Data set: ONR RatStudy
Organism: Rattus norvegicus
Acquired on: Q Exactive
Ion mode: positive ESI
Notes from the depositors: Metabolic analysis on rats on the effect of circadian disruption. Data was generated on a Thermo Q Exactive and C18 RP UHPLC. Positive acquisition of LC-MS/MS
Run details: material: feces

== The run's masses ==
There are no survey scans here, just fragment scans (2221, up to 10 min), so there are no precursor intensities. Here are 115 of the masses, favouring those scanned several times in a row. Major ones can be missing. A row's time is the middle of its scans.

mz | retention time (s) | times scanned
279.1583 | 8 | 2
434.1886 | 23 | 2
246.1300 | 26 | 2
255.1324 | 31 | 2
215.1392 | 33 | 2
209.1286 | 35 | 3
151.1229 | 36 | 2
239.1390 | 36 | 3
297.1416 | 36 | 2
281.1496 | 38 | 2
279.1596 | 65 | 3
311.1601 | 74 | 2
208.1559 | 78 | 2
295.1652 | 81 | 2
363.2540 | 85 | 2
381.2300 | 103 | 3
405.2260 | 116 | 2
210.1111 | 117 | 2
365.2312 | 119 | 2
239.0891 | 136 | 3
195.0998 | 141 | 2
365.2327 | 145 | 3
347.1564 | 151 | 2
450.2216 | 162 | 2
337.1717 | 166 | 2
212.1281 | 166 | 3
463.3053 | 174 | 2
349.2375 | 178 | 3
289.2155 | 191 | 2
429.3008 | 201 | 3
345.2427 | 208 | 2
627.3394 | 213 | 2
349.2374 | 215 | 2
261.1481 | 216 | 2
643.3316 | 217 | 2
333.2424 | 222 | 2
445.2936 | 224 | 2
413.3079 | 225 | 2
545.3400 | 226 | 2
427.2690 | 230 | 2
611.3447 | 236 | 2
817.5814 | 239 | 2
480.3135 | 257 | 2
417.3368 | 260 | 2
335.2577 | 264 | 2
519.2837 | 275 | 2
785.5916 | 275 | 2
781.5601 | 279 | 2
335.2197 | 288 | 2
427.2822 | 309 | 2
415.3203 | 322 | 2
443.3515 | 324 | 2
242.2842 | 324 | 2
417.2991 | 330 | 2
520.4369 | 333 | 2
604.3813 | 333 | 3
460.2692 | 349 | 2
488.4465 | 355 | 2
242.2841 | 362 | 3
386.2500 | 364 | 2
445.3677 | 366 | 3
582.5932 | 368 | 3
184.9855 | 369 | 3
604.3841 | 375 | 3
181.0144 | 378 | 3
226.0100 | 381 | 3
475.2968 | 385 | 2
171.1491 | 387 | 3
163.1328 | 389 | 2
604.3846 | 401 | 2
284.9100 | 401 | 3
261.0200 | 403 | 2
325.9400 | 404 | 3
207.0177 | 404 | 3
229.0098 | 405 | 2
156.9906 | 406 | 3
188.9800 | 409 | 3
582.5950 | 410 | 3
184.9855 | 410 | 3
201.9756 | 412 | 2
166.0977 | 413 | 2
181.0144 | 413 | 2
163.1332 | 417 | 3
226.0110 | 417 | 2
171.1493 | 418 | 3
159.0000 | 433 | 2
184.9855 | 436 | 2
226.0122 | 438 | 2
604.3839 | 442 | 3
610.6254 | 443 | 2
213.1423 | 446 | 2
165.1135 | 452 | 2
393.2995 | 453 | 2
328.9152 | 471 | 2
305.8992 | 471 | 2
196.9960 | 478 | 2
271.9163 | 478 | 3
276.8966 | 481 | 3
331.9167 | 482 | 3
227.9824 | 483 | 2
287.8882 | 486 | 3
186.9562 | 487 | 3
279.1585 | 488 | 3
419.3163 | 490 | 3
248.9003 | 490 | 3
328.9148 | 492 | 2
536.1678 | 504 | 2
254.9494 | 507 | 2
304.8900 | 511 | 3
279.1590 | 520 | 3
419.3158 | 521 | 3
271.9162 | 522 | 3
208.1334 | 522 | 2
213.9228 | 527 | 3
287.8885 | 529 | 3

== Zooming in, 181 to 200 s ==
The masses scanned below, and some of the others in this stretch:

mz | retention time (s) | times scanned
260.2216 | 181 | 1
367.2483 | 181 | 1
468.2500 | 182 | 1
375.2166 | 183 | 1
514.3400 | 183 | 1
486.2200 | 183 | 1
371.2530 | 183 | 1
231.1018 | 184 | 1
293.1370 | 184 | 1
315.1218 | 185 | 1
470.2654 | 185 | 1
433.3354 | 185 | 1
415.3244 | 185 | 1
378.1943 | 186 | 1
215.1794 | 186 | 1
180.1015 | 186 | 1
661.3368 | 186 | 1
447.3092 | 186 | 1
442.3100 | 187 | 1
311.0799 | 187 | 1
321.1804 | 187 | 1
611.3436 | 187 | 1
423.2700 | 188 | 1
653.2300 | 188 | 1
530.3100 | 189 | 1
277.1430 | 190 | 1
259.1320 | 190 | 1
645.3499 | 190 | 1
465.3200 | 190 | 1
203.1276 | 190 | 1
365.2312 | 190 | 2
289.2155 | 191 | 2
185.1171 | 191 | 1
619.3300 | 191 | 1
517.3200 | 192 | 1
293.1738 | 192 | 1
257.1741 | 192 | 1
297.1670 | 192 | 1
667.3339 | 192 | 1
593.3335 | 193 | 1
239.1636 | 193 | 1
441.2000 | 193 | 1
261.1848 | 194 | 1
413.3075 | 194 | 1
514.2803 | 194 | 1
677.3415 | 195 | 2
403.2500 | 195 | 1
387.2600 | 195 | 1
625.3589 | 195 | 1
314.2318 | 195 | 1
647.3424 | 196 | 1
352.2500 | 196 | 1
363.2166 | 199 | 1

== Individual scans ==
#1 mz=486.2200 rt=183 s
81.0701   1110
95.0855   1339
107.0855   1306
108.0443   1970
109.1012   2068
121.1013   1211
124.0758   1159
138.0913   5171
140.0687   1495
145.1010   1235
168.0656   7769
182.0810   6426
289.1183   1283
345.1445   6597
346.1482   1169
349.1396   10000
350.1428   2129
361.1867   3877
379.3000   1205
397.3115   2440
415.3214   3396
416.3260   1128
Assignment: Fragments with one fitting formula: 145.1010 C11H13+, 109.1012 C8H13+, 107.0855 C8H11+, 95.0855 C7H11+, 81.0701 C6H9+.

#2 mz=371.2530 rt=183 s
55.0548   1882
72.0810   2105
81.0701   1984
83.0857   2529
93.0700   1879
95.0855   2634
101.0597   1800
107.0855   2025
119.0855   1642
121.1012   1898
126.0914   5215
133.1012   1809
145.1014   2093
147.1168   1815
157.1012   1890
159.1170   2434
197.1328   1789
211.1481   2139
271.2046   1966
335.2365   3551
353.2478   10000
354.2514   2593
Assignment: Fragments with one fitting formula: 159.1170 C12H15+, 157.1012 C12H13+, 147.1168 C11H15+, 145.1014 C11H13+, 133.1012 C10H13+, 119.0855 C9H11+, 107.0855 C8H11+, 95.0855 C7H11+, 93.0700 C7H9+, 83.0857 C6H11+, 81.0701 C6H9+, 72.0810 C4H10N+, 55.0548 C4H7+.

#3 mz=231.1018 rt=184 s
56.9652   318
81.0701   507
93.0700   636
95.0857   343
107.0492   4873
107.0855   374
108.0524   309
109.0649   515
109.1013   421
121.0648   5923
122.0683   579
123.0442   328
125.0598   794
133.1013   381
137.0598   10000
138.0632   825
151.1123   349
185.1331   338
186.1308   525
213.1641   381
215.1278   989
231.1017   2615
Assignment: Tentative: Dihydroresveratrol (C14H14O3, [M+H]+), Oc1ccc(CCc2cc(O)cc(O)c2)cc1, or a close isomer.
Annotated peaks:
231.1017 precursor
137.0598 C8H9O2+ loss of C6H6O
125.0598 C7H9O2+
123.0442 C7H7O2+
121.0648 C8H9O+
109.0649 C7H9O+
107.0492 C7H7O+
93.0700 C7H9+
81.0701 C6H9+

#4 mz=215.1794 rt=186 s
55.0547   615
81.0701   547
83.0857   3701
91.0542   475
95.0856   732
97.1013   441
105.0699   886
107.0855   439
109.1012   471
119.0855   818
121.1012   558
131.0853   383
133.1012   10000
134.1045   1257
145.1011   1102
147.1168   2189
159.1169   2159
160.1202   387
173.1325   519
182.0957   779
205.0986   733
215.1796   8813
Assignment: Composition C16H23+; not identified further. Estimated probability 1.00.
Annotated peaks:
215.1796 precursor
173.1325 C13H17+ loss of C3H6
159.1169 C12H15+ loss of C4H8
147.1168 C11H15+ loss of C5H8
145.1011 C11H13+ loss of C5H10
133.1012 C10H13+ loss of C6H10
119.0855 C9H11+ loss of C7H12
109.1012 C8H13+
107.0855 C8H11+
105.0699 C8H9+
97.1013 C7H13+
95.0856 C7H11+
91.0542 C7H7+
83.0857 C6H11+
81.0701 C6H9+
55.0547 C4H7+

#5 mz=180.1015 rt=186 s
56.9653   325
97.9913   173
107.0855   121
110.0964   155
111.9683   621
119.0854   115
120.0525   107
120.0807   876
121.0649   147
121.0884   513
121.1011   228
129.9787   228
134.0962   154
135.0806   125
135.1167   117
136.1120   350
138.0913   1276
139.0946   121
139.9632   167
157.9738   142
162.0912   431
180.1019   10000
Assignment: Composition C10H14NO2+; not identified further. May be an in-source fragment. Estimated probability 0.99.
Annotated peaks:
180.1019 precursor
162.0912 C10H12NO+ loss of H2O
138.0913 C8H12NO+ loss of C2H2O
136.1120 C9H14N+ loss of CO2
135.0806 C9H11O+ loss of CH3NO
134.0962 C9H12N+ loss of CH2O2
121.0649 C8H9O+ loss of C2H5NO
120.0807 C8H10N+ loss of C2H4O2
119.0854 C9H11+ loss of CH3NO2
110.0964 C7H12N+ loss of C3H2O2
107.0855 C8H11+ loss of C2H3NO2

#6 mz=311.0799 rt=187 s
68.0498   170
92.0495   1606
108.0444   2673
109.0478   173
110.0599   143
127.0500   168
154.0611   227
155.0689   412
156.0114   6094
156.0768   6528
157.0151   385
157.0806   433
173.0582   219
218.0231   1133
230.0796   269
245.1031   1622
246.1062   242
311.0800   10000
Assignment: Level 2: Sulfadimethoxine | C12H14N4O4S | [M+H]+ | c1c(NS(=O)(=O)c2ccc(N)cc2)nc(OC)nc1OC Alternative with the same formula: Sulfadoxine (COc1ncnc(NS(=O)(=O)c2ccc(N)cc2)c1OC).
Annotated peaks:
311.0800 precursor
245.1031 C12H13N4O2+ loss of H2O2S
218.0231 C6H8N3O4S+ loss of C6H7N
156.0768 C6H10N3O2+
156.0114 C6H6NO2S+
154.0611 C6H8N3O2+
127.0500 C5H7N2O2+
110.0599 C6H8NO+
108.0444 C6H6NO+
92.0495 C6H6N+

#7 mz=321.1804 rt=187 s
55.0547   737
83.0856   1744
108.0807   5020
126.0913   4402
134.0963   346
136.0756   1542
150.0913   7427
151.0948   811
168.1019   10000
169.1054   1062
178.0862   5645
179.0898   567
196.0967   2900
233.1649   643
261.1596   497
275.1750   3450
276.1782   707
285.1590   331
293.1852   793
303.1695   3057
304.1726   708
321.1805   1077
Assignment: Likely formula C17H24N2O4 ([M+H]+, ion C17H25N2O4+). Estimated probability 0.92.
Annotated peaks:
321.1805 precursor
303.1695 C17H23N2O3+ loss of H2O
293.1852 C16H25N2O3+ loss of CO
275.1750 C16H23N2O2+ loss of CH2O2
261.1596 C15H21N2O2+ loss of C2H4O2
233.1649 C14H21N2O+ loss of C3H4O3
196.0967 C10H14NO3+
178.0862 C10H12NO2+
168.1019 C9H14NO2+
150.0913 C9H12NO+
136.0756 C8H10NO+
126.0913 C7H12NO+
108.0807 C7H10N+
83.0856 C6H11+
55.0547 C4H7+

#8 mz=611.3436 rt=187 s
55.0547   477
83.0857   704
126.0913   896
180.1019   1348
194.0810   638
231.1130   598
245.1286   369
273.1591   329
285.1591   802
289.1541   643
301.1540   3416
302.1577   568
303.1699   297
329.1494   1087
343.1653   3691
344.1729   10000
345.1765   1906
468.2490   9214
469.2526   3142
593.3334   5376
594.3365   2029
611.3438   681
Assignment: Likely formula C33H46N4O7 ([M+H]+, ion C33H47N4O7+). Estimated probability 0.97.
Annotated peaks:
611.3438 precursor
593.3334 C33H45N4O6+ loss of H2O
468.2490 C26H34N3O5+
343.1653 C19H23N2O4+
329.1494 C18H21N2O4+
301.1540 C17H21N2O3+
289.1541 C16H21N2O3+
285.1591 C17H21N2O2+
231.1130 C13H15N2O2+
194.0810 C10H12NO3+
180.1019 C10H14NO2+
126.0913 C7H12NO+
83.0857 C6H11+
55.0547 C4H7+

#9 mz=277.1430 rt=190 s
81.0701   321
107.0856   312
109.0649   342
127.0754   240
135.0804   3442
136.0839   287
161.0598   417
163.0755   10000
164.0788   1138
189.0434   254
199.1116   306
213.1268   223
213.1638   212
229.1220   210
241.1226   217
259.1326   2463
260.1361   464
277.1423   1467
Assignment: Composition C16H21O4+; not identified further. Estimated probability 0.99.
Annotated peaks:
277.1423 precursor
259.1326 C16H19O3+ loss of H2O
163.0755 C10H11O2+
161.0598 C10H9O2+
135.0804 C9H11O+

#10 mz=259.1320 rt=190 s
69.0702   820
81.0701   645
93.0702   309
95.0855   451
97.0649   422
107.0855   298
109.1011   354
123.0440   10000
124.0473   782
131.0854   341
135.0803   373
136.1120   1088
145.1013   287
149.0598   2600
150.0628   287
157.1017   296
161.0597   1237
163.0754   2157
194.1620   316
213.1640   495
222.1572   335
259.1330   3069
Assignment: Composition C16H19O3+; not identified further. Estimated probability 0.99.
Annotated peaks:
259.1330 precursor
163.0754 C10H11O2+ loss of C6H8O
161.0597 C10H9O2+ loss of C6H10O
149.0598 C9H9O2+
123.0440 C7H7O2+
97.0649 C6H9O+
95.0855 C7H11+
81.0701 C6H9+
69.0702 C5H9+

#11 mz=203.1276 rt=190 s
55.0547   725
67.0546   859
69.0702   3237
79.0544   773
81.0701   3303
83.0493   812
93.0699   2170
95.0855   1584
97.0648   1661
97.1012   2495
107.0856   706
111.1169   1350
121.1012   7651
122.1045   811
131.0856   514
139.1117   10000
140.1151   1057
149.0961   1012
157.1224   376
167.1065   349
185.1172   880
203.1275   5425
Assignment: [M+H]+, C10H18O4, O=C(O)CCCCCCCCC(=O)O, Sebacic acid [level 2] In shorthand, FA 10:1;O2.
Annotated peaks:
203.1275 precursor
149.0961 C10H13O+ loss of 3 H2O
139.1117 C9H15O+ loss of CH2O2 + H2O
131.0856 C10H11+
111.1169 C8H15+ loss of C2H4O4
107.0856 C8H11+
97.1012 C7H13+
97.0648 C6H9O+
95.0855 C7H11+
93.0699 C7H9+
83.0493 C5H7O+
81.0701 C6H9+
79.0544 C6H7+
69.0702 C5H9+
67.0546 C5H7+
55.0547 C4H7+

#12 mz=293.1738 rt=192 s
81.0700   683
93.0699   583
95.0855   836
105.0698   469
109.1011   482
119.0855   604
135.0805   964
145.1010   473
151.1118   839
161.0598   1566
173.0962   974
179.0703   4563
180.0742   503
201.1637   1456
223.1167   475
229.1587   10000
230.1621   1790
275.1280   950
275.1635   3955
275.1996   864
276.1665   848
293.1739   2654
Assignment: Tentative composition C17H25O4+. Estimated probability 0.80.
Annotated peaks:
293.1739 precursor
275.1635 C17H23O3+ loss of H2O
229.1587 C16H21O+ loss of CH2O2 + H2O
201.1637 C15H21+ loss of C2H4O4
179.0703 C10H11O3+
173.0962 C12H13O+
161.0598 C10H9O2+
151.1118 C10H15O+
145.1010 C11H13+
135.0805 C9H11O+
119.0855 C9H11+
109.1011 C8H13+
105.0698 C8H9+
95.0855 C7H11+
93.0699 C7H9+
81.0700 C6H9+

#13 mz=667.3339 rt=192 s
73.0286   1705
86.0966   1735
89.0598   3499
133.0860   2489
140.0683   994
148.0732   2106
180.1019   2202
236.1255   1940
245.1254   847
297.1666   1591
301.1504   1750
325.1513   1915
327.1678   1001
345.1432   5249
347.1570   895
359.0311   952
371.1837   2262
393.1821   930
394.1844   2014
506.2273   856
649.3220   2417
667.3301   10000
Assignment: Likely formula C33H48N4O9 ([M+Na]+, ion C33H48N4NaO9+). Estimated probability 0.73.
Annotated peaks:
667.3301 precursor
649.3220 C33H46N4NaO8+ loss of H2O
180.1019 C10H14NO2+
148.0732 C7H11NNaO+
140.0683 C5H11NNaO2+
86.0966 C5H12N+
73.0286 C3H5O2+

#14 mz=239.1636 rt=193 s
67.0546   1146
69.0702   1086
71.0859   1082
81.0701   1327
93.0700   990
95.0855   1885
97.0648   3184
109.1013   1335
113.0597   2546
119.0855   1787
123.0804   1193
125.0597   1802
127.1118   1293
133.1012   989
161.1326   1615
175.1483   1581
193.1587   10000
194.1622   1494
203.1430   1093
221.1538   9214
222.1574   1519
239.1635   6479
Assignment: Composition C14H23O3+; not identified further. Estimated probability 1.00.
Annotated peaks:
239.1635 precursor
221.1538 C14H21O2+ loss of H2O
203.1430 C14H19O+ loss of 2 H2O
193.1587 C13H21O+ loss of CH2O2
175.1483 C13H19+ loss of CH2O2 + H2O
161.1326 C12H17+ loss of C2H6O3
133.1012 C10H13+
127.1118 C8H15O+
125.0597 C7H9O2+
123.0804 C8H11O+
119.0855 C9H11+
113.0597 C6H9O2+
109.1013 C8H13+
97.0648 C6H9O+
95.0855 C7H11+
93.0700 C7H9+
81.0701 C6H9+
71.0859 C5H11+
69.0702 C5H9+
67.0546 C5H7+

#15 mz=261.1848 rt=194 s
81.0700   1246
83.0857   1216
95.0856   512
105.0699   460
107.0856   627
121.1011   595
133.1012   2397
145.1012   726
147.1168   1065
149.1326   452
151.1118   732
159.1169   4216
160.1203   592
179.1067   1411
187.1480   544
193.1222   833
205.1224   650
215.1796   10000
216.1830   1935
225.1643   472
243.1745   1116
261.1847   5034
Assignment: Composition C17H25O2+; not identified further. Estimated probability 1.00.
Annotated peaks:
261.1847 precursor
243.1745 C17H23O+ loss of H2O
225.1643 C17H21+ loss of 2 H2O
215.1796 C16H23+ loss of CH2O2
205.1224 C13H17O2+ loss of C4H8
193.1222 C12H17O2+ loss of C5H8
187.1480 C14H19+ loss of C3H6O2
179.1067 C11H15O2+ loss of C6H10
159.1169 C12H15+
151.1118 C10H15O+
149.1326 C11H17+
147.1168 C11H15+
145.1012 C11H13+
133.1012 C10H13+
107.0856 C8H11+
105.0699 C8H9+
95.0856 C7H11+
83.0857 C6H11+
81.0700 C6H9+

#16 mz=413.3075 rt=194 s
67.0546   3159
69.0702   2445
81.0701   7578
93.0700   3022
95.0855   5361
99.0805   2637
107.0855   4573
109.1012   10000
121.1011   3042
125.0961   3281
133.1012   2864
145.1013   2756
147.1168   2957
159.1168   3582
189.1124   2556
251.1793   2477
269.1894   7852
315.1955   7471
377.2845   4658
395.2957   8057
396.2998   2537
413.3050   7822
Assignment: Composition C27H41O3+; not identified further. Estimated probability 1.00.
Possible structures (probability):
Calcipotriol, C=C1C(=CC=C2CCCC3(C)C2CCC3C(C)C=CC(O)C2CC2)CC(O)CC1O as [M+H]+ (0.11)
CC(C)(O)CCC(O)C(C)(O)C1CCC2=C3C=CC4CC(O)C(O)CC4(C)C3CCC21C as [M+H-2H2O]+ (0.05)
CC(C)(O)CC=CC(C)(O)C1CCC2(O)C3=CCC4CC(O)C(O)CC4(C)C3CCC12C as [M+H-2H2O]+ (0.04)
something else (0.80)
Annotated peaks:
413.3050 precursor
395.2957 C27H39O2+ loss of H2O
377.2845 C27H37O+ loss of 2 H2O
315.1955 C20H27O3+ loss of C7H14
269.1894 C19H25O+
251.1793 C19H23+
159.1168 C12H15+
147.1168 C11H15+
145.1013 C11H13+
133.1012 C10H13+
125.0961 C8H13O+
109.1012 C8H13+
107.0855 C8H11+
99.0805 C6H11O+
95.0855 C7H11+
93.0700 C7H9+
81.0701 C6H9+
69.0702 C5H9+
67.0546 C5H7+

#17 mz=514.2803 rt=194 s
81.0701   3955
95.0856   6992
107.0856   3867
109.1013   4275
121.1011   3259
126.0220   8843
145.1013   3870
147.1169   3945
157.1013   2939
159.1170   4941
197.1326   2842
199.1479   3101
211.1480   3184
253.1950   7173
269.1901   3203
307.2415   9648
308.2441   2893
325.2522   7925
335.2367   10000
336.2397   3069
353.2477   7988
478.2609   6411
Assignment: Likely formula C26H43NO7S ([M+H]+, ion C26H44NO7S+). Estimated probability 0.95.
Possible structures for C26H43NO7S [M+H]+ (probability):
CC(=CCC(=O)NCCS(=O)(=O)O)C1CCC2C3C(O)C(O)C4CC(O)CCC4(C)C3CCC12C (in silico) (0.20)
CC(C=CC(=O)NCCS(=O)(=O)O)C1CCC2C3C(O)CC4CC(O)CCC4(C)C3CC(O)C12C (in silico) (0.03)
something else (0.77)
Annotated peaks:
478.2609 C26H40NO5S+ loss of 2 H2O
353.2477 C24H33O2+
335.2367 C24H31O+
325.2522 C23H33O+
307.2415 C23H31+
269.1901 C19H25O+
253.1950 C19H25+
211.1480 C16H19+
199.1479 C15H19+
197.1326 C15H17+
159.1170 C12H15+
157.1013 C12H13+
147.1169 C11H15+
145.1013 C11H13+
126.0220 C2H8NO3S+
109.1013 C8H13+
107.0856 C8H11+
95.0856 C7H11+
81.0701 C6H9+

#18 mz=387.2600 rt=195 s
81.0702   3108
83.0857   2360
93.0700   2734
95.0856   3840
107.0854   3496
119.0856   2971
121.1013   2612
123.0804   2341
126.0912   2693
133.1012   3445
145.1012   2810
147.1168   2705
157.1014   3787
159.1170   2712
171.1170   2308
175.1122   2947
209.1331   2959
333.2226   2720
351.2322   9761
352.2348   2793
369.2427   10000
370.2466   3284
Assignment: Tentative composition C18H35N4O5+. The call may need more than this one scan. Estimated probability 0.58.
Annotated peaks:
209.1331 C16H17+
175.1122 C12H15O+
171.1170 C13H15+
159.1170 C12H15+
157.1014 C12H13+
147.1168 C11H15+
145.1012 C11H13+
133.1012 C10H13+
126.0912 C7H12NO+
123.0804 C8H11O+
119.0856 C9H11+
107.0854 C8H11+
95.0856 C7H11+
93.0700 C7H9+
83.0857 C6H11+
81.0702 C6H9+

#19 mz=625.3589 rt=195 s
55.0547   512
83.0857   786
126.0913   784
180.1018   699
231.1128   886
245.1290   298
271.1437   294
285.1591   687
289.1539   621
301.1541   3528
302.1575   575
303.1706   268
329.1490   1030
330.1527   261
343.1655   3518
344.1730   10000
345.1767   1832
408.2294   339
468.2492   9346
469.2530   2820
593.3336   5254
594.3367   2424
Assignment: Likely formula C34H48N4O7 ([M+H]+, ion C34H49N4O7+). Estimated probability 0.98. Likely class: Tetrapyrroles and derivatives.
Annotated peaks:
593.3336 C33H45N4O6+ loss of CH4O
468.2492 C26H34N3O5+
344.1730 C19H24N2O4+•
343.1655 C19H23N2O4+
329.1490 C18H21N2O4+
301.1541 C17H21N2O3+
289.1539 C16H21N2O3+
285.1591 C17H21N2O2+
231.1128 C13H15N2O2+
180.1018 C10H14NO2+
126.0913 C7H12NO+
83.0857 C6H11+
55.0547 C4H7+

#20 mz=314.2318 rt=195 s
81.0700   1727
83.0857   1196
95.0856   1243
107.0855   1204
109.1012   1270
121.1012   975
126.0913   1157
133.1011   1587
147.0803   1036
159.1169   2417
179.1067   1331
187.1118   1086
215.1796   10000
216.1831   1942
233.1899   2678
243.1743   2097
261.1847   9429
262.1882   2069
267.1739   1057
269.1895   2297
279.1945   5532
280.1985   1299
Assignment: Composition C17H32NO4+; not identified further. Estimated probability 0.92.
Annotated peaks:
279.1945 C17H27O3+ loss of H2O + NH3
261.1847 C17H25O2+ loss of 2 H2O + NH3
243.1743 C17H23O+
233.1899 C16H25O+
215.1796 C16H23+
159.1169 C12H15+
147.0803 C10H11O+
133.1011 C10H13+
109.1012 C8H13+
107.0855 C8H11+
95.0856 C7H11+
83.0857 C6H11+
81.0700 C6H9+

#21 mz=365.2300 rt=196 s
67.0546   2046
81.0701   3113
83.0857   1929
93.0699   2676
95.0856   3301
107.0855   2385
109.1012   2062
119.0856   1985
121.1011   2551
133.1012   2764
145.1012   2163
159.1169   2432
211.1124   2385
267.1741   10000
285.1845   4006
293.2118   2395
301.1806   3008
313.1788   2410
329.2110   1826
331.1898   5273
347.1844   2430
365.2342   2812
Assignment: Tentative composition C21H33O5+. Estimated probability 0.70.
Possible structures for C21H32O5 [M+H]+ (probability):
3a,11b,21-Trihydroxy-20-oxo-5b-pregnan-18-al, CC12CCC(O)CC1CCC1C2C(O)CC2(C=O)C(C(=O)CO)CCC12 (0.06)
Tetrahydrocortisone, CC12CCC(O)CC1CCC1C2C(=O)CC2(C)C1CCC2(O)C(=O)CO (0.06)
something else (0.88)
Annotated peaks:
365.2342 precursor
331.1898 C20H27O4+
329.2110 C21H29O3+ loss of 2 H2O
313.1788 C20H25O3+
301.1806 C19H25O3+
293.2118 C18H29O3+ loss of C3H4O2
285.1845 C19H25O2+
267.1741 C19H23O+
159.1169 C12H15+
145.1012 C11H13+
133.1012 C10H13+
119.0856 C9H11+
109.1012 C8H13+
107.0855 C8H11+
95.0856 C7H11+
93.0699 C7H9+
83.0857 C6H11+
81.0701 C6H9+
67.0546 C5H7+

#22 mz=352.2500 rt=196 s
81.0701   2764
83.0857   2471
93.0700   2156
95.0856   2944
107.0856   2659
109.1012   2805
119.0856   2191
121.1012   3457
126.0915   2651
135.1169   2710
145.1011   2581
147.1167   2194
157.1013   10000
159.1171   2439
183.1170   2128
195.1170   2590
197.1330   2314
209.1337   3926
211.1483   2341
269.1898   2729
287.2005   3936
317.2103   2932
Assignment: Tentative composition C20H34NO4+. Estimated probability 0.72.
Annotated peaks:
317.2103 C20H29O3+ loss of H2O + NH3
287.2005 C19H27O2+
269.1898 C19H25O+
183.1170 C14H15+
159.1171 C12H15+
157.1013 C12H13+
147.1167 C11H15+
145.1011 C11H13+
135.1169 C10H15+
119.0856 C9H11+
109.1012 C8H13+
107.0856 C8H11+
95.0856 C7H11+
93.0700 C7H9+
83.0857 C6H11+
81.0701 C6H9+

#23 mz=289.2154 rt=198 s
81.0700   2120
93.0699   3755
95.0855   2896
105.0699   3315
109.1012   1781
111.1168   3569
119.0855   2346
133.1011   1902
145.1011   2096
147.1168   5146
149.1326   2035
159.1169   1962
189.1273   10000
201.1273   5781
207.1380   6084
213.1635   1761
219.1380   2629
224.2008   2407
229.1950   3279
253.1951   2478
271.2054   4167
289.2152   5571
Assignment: Composition C19H29O2+; not identified further. Estimated probability 1.00.
Annotated peaks:
289.2152 precursor
271.2054 C19H27O+ loss of H2O
253.1951 C19H25+ loss of 2 H2O
229.1950 C17H25+ loss of C2H4O2
219.1380 C14H19O2+ loss of C5H10
213.1635 C16H21+ loss of C3H8O2
207.1380 C13H19O2+ loss of C6H10
201.1273 C14H17O+ loss of C5H12O
189.1273 C13H17O+
159.1169 C12H15+
149.1326 C11H17+
147.1168 C11H15+
145.1011 C11H13+
133.1011 C10H13+
119.0855 C9H11+
111.1168 C8H15+
109.1012 C8H13+
105.0699 C8H9+
95.0855 C7H11+
93.0699 C7H9+
81.0700 C6H9+

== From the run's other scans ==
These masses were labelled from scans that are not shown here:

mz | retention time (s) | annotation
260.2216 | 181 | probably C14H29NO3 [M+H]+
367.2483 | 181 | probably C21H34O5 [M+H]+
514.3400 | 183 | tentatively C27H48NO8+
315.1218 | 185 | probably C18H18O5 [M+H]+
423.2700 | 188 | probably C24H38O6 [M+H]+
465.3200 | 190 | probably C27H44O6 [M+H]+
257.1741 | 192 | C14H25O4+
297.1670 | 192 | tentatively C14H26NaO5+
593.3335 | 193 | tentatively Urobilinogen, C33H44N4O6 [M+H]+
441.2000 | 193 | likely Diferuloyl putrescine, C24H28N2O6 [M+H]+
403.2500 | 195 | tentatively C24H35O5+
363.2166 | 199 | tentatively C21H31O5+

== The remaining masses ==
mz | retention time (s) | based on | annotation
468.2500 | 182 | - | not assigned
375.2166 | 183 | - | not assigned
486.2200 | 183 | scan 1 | not assigned
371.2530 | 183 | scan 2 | not assigned
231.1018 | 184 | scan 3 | tentatively Dihydroresveratrol or an isomer, C14H14O3 [M+H]+
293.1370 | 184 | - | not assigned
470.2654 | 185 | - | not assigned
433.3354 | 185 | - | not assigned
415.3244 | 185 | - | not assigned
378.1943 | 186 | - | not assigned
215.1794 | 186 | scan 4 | C16H23+
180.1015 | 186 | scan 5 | C10H14NO2+
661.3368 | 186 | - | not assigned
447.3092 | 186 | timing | probably [M+H-H2O]+ of the molecule that gives 465.3200 (C27H44O6)
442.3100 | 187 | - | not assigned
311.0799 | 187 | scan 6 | putatively Sulfadimethoxine or an isomer, C12H14N4O4S [M+H]+, often an added standard
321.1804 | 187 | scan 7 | probably C17H24N2O4 [M+H]+
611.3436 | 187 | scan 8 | probably C33H46N4O7 [M+H]+
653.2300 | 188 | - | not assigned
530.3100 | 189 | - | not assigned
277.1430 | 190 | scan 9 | C16H21O4+
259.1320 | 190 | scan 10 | C16H19O3+
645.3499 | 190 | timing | probably [M+H]+ of the molecule that gives 667.3339 (C33H48N4O9)
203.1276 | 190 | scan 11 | putatively Sebacic acid, C10H18O4 [M+H]+
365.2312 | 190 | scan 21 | tentatively C21H33O5+
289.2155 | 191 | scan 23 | C19H29O2+
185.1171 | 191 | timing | probably [M+H-H2O]+ of the molecule that gives 203.1276 (putatively Sebacic acid)
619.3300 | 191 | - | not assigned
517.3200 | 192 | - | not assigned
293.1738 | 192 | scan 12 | tentatively C17H25O4+
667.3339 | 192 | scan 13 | probably C33H48N4O9 [M+Na]+
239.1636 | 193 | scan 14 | C14H23O3+
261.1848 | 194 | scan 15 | C17H25O2+
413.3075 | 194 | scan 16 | C27H41O3+
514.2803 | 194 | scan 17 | probably C26H43NO7S [M+H]+
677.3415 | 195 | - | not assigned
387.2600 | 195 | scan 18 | tentatively C18H35N4O5+
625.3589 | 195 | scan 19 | probably C34H48N4O7 [M+H]+
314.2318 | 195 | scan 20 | C17H32NO4+
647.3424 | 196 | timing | probably [M+Na]+ of the molecule that gives 625.3589 (C34H48N4O7)
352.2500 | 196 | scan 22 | tentatively C20H34NO4+

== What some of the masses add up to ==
- At 190 s, 2 masses probably come from one molecule, C27H44O6: 465.3200 [M+H]+ and 447.3092 [M+H-H2O]+.
- At 190 s, 2 masses probably come from one molecule, putatively Sebacic acid (C10H18O4): 203.1276 [M+H]+ and 185.1171 [M+H-H2O]+.
- At 192 s, 2 masses probably come from one molecule, C33H48N4O9: 667.3339 [M+Na]+ and 645.3499 [M+H]+.
- At 195 s, 2 masses probably come from one molecule, C34H48N4O7: 625.3589 [M+H]+ and 647.3424 [M+Na]+.